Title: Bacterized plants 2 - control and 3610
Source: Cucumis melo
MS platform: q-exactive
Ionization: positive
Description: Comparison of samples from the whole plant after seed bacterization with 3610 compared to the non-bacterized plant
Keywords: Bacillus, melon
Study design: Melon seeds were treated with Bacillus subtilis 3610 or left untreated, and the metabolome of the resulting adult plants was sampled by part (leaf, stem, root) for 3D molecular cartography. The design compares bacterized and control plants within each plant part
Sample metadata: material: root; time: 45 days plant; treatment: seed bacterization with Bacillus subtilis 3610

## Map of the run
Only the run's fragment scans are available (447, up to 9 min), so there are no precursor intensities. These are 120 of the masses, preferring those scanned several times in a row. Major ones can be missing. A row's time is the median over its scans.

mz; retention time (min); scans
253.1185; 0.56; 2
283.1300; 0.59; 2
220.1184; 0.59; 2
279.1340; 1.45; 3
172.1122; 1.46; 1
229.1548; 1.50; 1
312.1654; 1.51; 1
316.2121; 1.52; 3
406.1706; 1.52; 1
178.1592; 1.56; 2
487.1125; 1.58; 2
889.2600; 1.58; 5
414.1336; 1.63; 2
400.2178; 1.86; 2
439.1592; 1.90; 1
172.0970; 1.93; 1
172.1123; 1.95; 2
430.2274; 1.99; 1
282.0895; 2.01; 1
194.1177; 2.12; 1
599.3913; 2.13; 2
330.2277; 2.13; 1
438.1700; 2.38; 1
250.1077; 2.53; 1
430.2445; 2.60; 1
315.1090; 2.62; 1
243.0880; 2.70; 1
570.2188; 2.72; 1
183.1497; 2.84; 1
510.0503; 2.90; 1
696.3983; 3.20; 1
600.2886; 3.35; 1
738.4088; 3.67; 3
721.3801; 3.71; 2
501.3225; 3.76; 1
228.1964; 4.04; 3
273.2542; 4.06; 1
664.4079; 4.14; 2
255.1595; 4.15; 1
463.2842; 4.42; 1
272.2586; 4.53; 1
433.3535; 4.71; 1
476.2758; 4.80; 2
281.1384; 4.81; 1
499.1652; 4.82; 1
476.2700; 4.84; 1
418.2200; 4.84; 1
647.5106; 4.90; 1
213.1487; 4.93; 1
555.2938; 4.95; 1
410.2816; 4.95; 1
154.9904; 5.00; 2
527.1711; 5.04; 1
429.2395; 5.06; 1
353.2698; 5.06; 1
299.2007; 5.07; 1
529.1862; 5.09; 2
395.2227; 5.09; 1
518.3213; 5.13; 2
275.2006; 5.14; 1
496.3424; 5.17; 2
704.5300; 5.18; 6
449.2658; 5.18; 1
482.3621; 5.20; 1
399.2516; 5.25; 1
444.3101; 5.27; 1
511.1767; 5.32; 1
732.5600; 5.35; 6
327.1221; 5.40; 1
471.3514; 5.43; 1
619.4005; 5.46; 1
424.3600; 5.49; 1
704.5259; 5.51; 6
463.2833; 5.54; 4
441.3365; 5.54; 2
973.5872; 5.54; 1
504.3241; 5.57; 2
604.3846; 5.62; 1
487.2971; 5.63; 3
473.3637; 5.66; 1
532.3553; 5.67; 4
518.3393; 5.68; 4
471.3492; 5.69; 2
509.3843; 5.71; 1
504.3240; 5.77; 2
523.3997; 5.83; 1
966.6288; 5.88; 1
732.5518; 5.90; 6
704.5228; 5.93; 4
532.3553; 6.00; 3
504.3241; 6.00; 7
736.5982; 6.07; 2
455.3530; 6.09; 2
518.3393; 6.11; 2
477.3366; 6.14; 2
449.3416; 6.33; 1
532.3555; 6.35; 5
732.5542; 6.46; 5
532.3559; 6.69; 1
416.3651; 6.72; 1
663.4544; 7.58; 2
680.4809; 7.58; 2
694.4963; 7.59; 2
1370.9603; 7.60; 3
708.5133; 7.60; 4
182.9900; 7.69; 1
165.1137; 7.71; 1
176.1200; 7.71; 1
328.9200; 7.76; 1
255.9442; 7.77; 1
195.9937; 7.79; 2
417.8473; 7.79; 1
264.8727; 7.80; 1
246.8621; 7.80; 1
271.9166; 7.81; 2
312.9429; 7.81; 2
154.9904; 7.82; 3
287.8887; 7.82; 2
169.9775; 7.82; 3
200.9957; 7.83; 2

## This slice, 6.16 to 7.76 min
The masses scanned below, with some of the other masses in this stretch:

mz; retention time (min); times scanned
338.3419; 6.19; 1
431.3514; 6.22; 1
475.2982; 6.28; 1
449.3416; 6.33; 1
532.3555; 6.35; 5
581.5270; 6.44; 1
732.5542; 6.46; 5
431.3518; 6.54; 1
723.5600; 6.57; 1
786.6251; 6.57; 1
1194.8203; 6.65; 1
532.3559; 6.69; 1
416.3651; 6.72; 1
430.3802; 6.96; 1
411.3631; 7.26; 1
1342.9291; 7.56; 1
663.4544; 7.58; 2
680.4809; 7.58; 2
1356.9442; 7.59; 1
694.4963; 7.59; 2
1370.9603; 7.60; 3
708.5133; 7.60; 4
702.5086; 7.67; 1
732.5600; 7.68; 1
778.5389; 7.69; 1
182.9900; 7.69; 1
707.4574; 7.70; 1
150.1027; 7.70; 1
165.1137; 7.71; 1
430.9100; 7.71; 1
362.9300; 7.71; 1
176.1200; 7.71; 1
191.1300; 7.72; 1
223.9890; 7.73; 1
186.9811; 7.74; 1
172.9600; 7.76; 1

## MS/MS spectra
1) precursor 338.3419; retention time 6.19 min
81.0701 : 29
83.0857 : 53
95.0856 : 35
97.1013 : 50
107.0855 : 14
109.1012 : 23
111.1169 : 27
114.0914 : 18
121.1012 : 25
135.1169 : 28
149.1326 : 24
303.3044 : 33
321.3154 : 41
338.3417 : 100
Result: C22H44NO+; most likely C22H43NO as [M+H]+. No structure assigned. Likely class: Fatty Acyls.
Assigned peaks: 81.0701 C6H9+; 83.0857 C6H11+; 95.0856 C7H11+; 97.1013 C7H13+; 107.0855 C8H11+; 109.1012 C8H13+; 111.1169 C8H15+; 114.0914 C6H12NO+; 121.1012 C9H13+; 135.1169 C10H15+; 149.1326 C11H17+; 303.3044 C22H39+ loss of H2O + NH3; 321.3154 C22H41O+ loss of NH3; 338.3417 C22H44NO+ (precursor)

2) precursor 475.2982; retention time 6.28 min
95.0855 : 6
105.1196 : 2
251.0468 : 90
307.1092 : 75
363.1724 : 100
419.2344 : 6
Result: Tentatively bis(2,4-ditert-butylphenyl) hydrogen phosphate, CC(C)(C)c1ccc(OP(=O)(O)Oc2ccc(C(C)(C)C)cc2C(C)(C)C)c(C(C)(C)C)c1 (C28H43O4P, [M+H]+). Likely class: Organic phosphoric acids and derivatives.
Assigned peaks: 95.0855 C7H11+; 251.0468 C12H12O4P+; 307.1092 C16H20O4P+ loss of C12H24; 363.1724 C20H28O4P+ loss of C8H16; 419.2344 C24H36O4P+ loss of C4H8
Structure candidates for C28H43O4P [M+H]+, most likely first: bis(2,4-ditert-butylphenyl) hydrogen phosphate, CC(C)(C)c1ccc(OP(=O)(O)Oc2ccc(C(C)(C)C)cc2C(C)(C)C)c(C(C)(C)C)c1 (0.59); other (0.41)

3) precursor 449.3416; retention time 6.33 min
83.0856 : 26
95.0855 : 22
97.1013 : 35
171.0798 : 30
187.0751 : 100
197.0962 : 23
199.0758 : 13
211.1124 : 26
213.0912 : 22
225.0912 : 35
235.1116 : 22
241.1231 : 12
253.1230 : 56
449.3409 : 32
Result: C31H45O2+; most likely C31H44O2 as [M+H]+. No structure assigned. Likely class: Prenol lipids.
Assigned peaks: 83.0856 C6H11+; 95.0855 C7H11+; 97.1013 C7H13+; 171.0798 C12H11O+; 187.0751 C12H11O2+; 197.0962 C14H13O+; 199.0758 C13H11O2+; 211.1124 C15H15O+; 213.0912 C14H13O2+; 225.0912 C15H13O2+; 235.1116 C17H15O+; 241.1231 C16H17O2+; 253.1230 C17H17O2+ loss of C14H28; 449.3409 C31H45O2+ (precursor)

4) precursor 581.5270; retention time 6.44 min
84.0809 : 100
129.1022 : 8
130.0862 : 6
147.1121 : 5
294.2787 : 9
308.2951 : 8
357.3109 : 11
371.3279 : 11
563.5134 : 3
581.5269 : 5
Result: Tentative composition C35H69N2O4+.
Assigned peaks: 84.0809 C5H10N+; 129.1022 C6H13N2O+; 130.0862 C6H12NO2+; 147.1121 C6H15N2O2+; 294.2787 C19H36NO+; 308.2951 C20H38NO+; 357.3109 C20H41N2O3+; 371.3279 C21H43N2O3+; 581.5269 C35H69N2O4+ (precursor)

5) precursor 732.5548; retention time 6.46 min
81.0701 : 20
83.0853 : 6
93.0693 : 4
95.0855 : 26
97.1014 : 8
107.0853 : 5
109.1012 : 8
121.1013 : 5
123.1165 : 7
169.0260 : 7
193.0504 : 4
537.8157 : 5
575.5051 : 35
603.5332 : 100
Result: C40H79NO8P+; most likely C40H75O8P as [M+NH4]+. No structure assigned. Likely class: Glycerophospholipids.
Assigned peaks: 81.0701 C6H9+; 83.0853 C6H11+; 93.0693 C7H9+; 95.0855 C7H11+; 97.1014 C7H13+; 107.0853 C8H11+; 109.1012 C8H13+; 121.1013 C9H13+; 123.1165 C9H15+; 169.0260 C4H10O5P+; 193.0504 C10H9O4+; 575.5051 C37H67O4+; 603.5332 C39H71O4+

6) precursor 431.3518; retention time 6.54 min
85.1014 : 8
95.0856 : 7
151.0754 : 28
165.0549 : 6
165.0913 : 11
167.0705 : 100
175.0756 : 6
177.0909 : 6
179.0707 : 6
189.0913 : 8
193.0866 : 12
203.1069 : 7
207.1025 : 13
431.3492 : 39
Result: C28H47O3+; most likely C28H46O3 as [M+H]+. No structure assigned. Likely class: Prenol lipids.
Assigned peaks: 85.1014 C6H13+; 95.0856 C7H11+; 151.0754 C9H11O2+; 165.0549 C9H9O3+; 165.0913 C10H13O2+; 167.0705 C9H11O3+; 175.0756 C11H11O2+; 177.0909 C11H13O2+; 179.0707 C10H11O3+; 189.0913 C12H13O2+; 193.0866 C11H13O3+; 203.1069 C13H15O2+; 207.1025 C12H15O3+; 431.3492 C28H47O3+ (precursor)
Structure candidates for C28H46O3 [M+H]+, most likely first: CC(=CCC1=C(O)C(C)=C(C)C(=O)C1=O)CCCC(C)CCCC(C)CCCC(C)C (0.25); CC1=C(C)C2=C(CCC(C)(CCCC(C)CCCC(C)CCCC(C)C)O2)C(=O)C1=O (0.19); 2-hexadecyl-2,7,8-trimethyl-3,4-dihydrochromene-5,6-dione, CCCCCCCCCCCCCCCCC1(C)CCC2=C(O1)C(C)=C(C)C(=O)C2=O (0.03); other (0.53)

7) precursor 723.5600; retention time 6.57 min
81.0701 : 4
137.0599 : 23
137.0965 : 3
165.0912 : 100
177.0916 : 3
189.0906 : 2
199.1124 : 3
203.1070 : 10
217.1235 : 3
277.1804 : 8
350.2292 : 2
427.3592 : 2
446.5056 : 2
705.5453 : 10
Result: Precursor loses H2O to 705.5453. Tentative formulas, best first: C46H75O6+, score 0.18. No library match.

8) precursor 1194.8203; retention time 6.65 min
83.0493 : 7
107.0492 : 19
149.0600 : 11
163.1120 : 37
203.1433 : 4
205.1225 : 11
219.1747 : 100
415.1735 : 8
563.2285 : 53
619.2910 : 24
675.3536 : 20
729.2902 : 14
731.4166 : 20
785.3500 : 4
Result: Likely Antioxidant 1010, CC(C)(C)c1cc(CCC(=O)OCC(COC(=O)CCc2cc(C(C)(C)C)c(O)c(C(C)(C)C)c2)(COC(=O)CCc2cc(C(C)(C)C)c(O)c(C(C)(C)C)c2)COC(=O)CCc2cc(C(C)(C)C)c(O)c(C(C)(C)C)c2)cc(C(C)(C)C)c1O (C73H108O12, [M+NH4]+).
Assigned peaks: 83.0493 C5H7O+; 107.0492 C7H7O+ hydroxybenzyl; 149.0600 C9H9O2+; 163.1120 C11H15O+; 205.1225 C13H17O2+; 219.1747 C15H23O+; 415.1735 C23H27O7+; 675.3536 C40H51O9+; 729.2902 C41H45O12+; 731.4166 C44H59O9+; 785.3500 C45H53O12+
Structure candidates for C73H108O12 [M+NH4]+, most likely first: Antioxidant 1010, CC(C)(C)c1cc(CCC(=O)OCC(COC(=O)CCc2cc(C(C)(C)C)c(O)c(C(C)(C)C)c2)(COC(=O)CCc2cc(C(C)(C)C)c(O)c(C(C)(C)C)c2)COC(=O)CCc2cc(C(C)(C)C)c(O)c(C(C)(C)C)c2)cc(C(C)(C)C)c1O (0.85); other (0.15)

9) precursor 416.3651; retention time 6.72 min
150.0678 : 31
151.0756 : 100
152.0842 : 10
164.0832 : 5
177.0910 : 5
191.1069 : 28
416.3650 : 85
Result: Tentative formulas, best first: C24H51NO2P+, score 0.15. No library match.

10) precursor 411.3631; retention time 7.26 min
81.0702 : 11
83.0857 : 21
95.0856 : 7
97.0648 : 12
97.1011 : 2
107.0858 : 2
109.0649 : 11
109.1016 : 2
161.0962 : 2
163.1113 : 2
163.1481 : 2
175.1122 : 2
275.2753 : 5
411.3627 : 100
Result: C29H47O+; most likely C29H46O as [M+H]+. No structure assigned. Likely class: Steroids and steroid derivatives.
Assigned peaks: 81.0702 C6H9+; 83.0857 C6H11+; 95.0856 C7H11+; 97.0648 C6H9O+; 97.1011 C7H13+; 107.0858 C8H11+; 109.0649 C7H9O+; 109.1016 C8H13+; 161.0962 C11H13O+; 163.1113 C11H15O+; 163.1481 C12H19+; 175.1122 C12H15O+; 275.2753 C20H35+ loss of C9H12O; 411.3627 C29H47O+ (precursor)
Structure candidates for C29H46O [M+H]+, most likely first: Stigmasta-4,22-dien-3-one, CCC(C=CC(C)C1CCC2C3CCC4=CC(=O)CCC4(C)C3CCC12C)C(C)C (0.49); other (0.51)

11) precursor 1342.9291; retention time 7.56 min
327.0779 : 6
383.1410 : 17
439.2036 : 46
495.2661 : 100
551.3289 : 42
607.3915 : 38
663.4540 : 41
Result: Tentatively Tris(2,4-di-tert-butylphenyl)phosphate, CC(C)(C)c1ccc(OP(=O)(Oc2ccc(C(C)(C)C)cc2C(C)(C)C)Oc2ccc(C(C)(C)C)cc2C(C)(C)C)c(C(C)(C)C)c1 (C42H63O4P, [2M+NH4]+). Another ion of the same compound would help confirm this.

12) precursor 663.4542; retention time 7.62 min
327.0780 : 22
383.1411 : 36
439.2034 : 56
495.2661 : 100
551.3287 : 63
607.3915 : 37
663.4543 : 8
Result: Elutes with scan 11, and together they fit one molecule, C42H63O4P, as [2M+NH4]+ there and [M+H]+ here. Level 2: Tris(2,4-di-tert-butylphenyl)phosphate | C42H63O4P | [M+H]+ | CC(C)(C)c1ccc(OP(=O)(Oc2ccc(C(C)(C)C)cc2C(C)(C)C)Oc2ccc(C(C)(C)C)cc2C(C)(C)C)c(C(C)(C)C)c1. (Organic acids and derivatives / Organic phosphoric acids and derivatives).
Assigned peaks: 383.1411 C22H24O4P+; 439.2034 C26H32O4P+; 495.2661 C30H40O4P+ loss of C12H24; 551.3287 C34H48O4P+ loss of C8H16; 607.3915 C38H56O4P+ loss of C4H8; 663.4543 C42H64O4P+ (precursor)

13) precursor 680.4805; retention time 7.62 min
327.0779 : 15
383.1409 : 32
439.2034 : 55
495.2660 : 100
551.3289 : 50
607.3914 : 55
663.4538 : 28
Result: Comes out with scan 12, and together they fit one molecule, C42H63O4P, as [M+H]+ there and [M+NH4]+ here. Likely Tris(2,4-di-tert-butylphenyl)phosphate, CC(C)(C)c1ccc(OP(=O)(Oc2ccc(C(C)(C)C)cc2C(C)(C)C)Oc2ccc(C(C)(C)C)cc2C(C)(C)C)c(C(C)(C)C)c1 (C42H63O4P, [M+NH4]+). Likely class: Organic phosphoric acids and derivatives.
Assigned peaks: 327.0779 C18H16O4P+; 383.1409 C22H24O4P+; 439.2034 C26H32O4P+; 495.2660 C30H40O4P+ loss of C12H27N; 551.3289 C34H48O4P+ loss of C8H19N; 607.3914 C38H56O4P+ loss of C4H11N; 663.4538 C42H64O4P+ loss of NH3
Structure candidates for C42H63O4P [M+NH4]+, most likely first: Tris(2,4-di-tert-butylphenyl)phosphate, CC(C)(C)c1ccc(OP(=O)(Oc2ccc(C(C)(C)C)cc2C(C)(C)C)Oc2ccc(C(C)(C)C)cc2C(C)(C)C)c(C(C)(C)C)c1 (0.84); other (0.16)

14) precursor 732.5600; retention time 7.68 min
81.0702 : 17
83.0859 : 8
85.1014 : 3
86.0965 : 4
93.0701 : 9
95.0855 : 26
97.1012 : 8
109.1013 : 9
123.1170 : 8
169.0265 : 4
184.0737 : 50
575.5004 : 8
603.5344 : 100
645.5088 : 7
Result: Tentative composition C40H79NO8P+. A better scan would help confirm this.
Assigned peaks: 81.0702 C6H9+; 83.0859 C6H11+; 93.0701 C7H9+; 95.0855 C7H11+; 97.1012 C7H13+; 109.1013 C8H13+; 123.1170 C9H15+; 169.0265 C4H10O5P+; 184.0737 C5H15NO4P+; 575.5004 C37H67O4+; 603.5344 C39H71O4+

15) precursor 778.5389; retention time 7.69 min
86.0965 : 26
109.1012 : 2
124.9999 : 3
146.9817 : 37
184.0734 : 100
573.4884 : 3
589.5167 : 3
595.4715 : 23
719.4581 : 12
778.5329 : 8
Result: Ion formula C42H78NNaO8P+; adduct and structure open. Likely class: Glycerophospholipids.
Assigned peaks: 86.0965 C5H12N+; 146.9817 C2H5NaO4P+; 719.4581 C39H69NaO8P+ loss of C3H9N; 778.5329 C42H78NNaO8P+ (precursor)

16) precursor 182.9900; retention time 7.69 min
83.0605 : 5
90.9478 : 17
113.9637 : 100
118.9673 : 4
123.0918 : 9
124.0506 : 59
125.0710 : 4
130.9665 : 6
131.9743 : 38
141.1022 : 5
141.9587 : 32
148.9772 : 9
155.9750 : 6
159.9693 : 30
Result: Likely inorganic or metal-containing ion.

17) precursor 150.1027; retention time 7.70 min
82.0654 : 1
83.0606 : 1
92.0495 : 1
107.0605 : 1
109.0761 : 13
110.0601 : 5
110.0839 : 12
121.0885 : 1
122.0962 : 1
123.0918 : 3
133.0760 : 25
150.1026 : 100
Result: Ion formula C8H12N3+; adduct and structure open.
Assigned peaks: 107.0605 C6H7N2+ loss of C2H5N; 109.0761 C6H9N2+ loss of C2H3N; 123.0918 C7H11N2+ loss of HCN; 133.0760 C8H9N2+ loss of NH3; 150.1026 C8H12N3+ (precursor)

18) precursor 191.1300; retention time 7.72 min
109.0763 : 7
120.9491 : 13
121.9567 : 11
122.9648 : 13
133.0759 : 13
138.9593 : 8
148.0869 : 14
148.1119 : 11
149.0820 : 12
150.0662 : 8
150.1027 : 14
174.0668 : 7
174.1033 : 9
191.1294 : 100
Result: Ion formula C10H15N4+; adduct and structure open.

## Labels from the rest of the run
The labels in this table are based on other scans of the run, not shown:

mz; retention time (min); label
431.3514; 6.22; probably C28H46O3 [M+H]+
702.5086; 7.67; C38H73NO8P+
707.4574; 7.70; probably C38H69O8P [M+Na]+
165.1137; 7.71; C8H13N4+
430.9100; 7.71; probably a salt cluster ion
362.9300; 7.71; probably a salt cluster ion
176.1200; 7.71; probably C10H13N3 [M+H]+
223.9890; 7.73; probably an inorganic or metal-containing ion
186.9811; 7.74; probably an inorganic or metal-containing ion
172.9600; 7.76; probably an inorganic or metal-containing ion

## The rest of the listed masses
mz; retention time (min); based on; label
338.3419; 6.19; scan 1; probably C22H43NO [M+H]+
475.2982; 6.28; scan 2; tentatively bis(2,4-ditert-butylphenyl) hydrogen phosphate, C28H43O4P [M+H]+, usually a lab contaminant
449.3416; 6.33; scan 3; probably C31H44O2 [M+H]+
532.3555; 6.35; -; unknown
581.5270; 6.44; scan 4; tentatively C35H69N2O4+
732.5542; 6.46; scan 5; probably C40H75O8P [M+NH4]+
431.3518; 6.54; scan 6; probably C28H46O3 [M+H]+
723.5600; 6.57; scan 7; unknown
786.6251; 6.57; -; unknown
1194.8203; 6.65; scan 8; likely Antioxidant 1010, C73H108O12 [M+NH4]+, usually a lab contaminant
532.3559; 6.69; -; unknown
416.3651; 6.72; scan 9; unknown
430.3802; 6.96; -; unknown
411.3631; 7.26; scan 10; probably C29H46O [M+H]+
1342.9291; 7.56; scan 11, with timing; probably [2M+NH4]+ of the molecule that gives 663.4544 (putatively Tris(2,4-di-tert-butylphenyl)phosphate), usually a lab contaminant
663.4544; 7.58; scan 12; putatively Tris(2,4-di-tert-butylphenyl)phosphate, C42H63O4P [M+H]+, usually a lab contaminant
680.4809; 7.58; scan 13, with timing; probably [M+NH4]+ of the molecule that gives 663.4544 (putatively Tris(2,4-di-tert-butylphenyl)phosphate), usually a lab contaminant
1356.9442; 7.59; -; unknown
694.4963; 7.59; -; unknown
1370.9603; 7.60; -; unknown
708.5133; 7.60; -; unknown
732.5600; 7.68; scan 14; tentatively C40H79NO8P+
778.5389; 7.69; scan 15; C42H78NNaO8P+
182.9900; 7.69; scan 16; probably an inorganic or metal-containing ion
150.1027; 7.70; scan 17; C8H12N3+
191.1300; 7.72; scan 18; probably C10H15N4+

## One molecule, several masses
- At 7.58 min, 3 masses probably come from one molecule, putatively Tris(2,4-di-tert-butylphenyl)phosphate (C42H63O4P), usually a lab contaminant: 663.4544 [M+H]+, 680.4809 [M+NH4]+ and 1342.9291 [2M+NH4]+.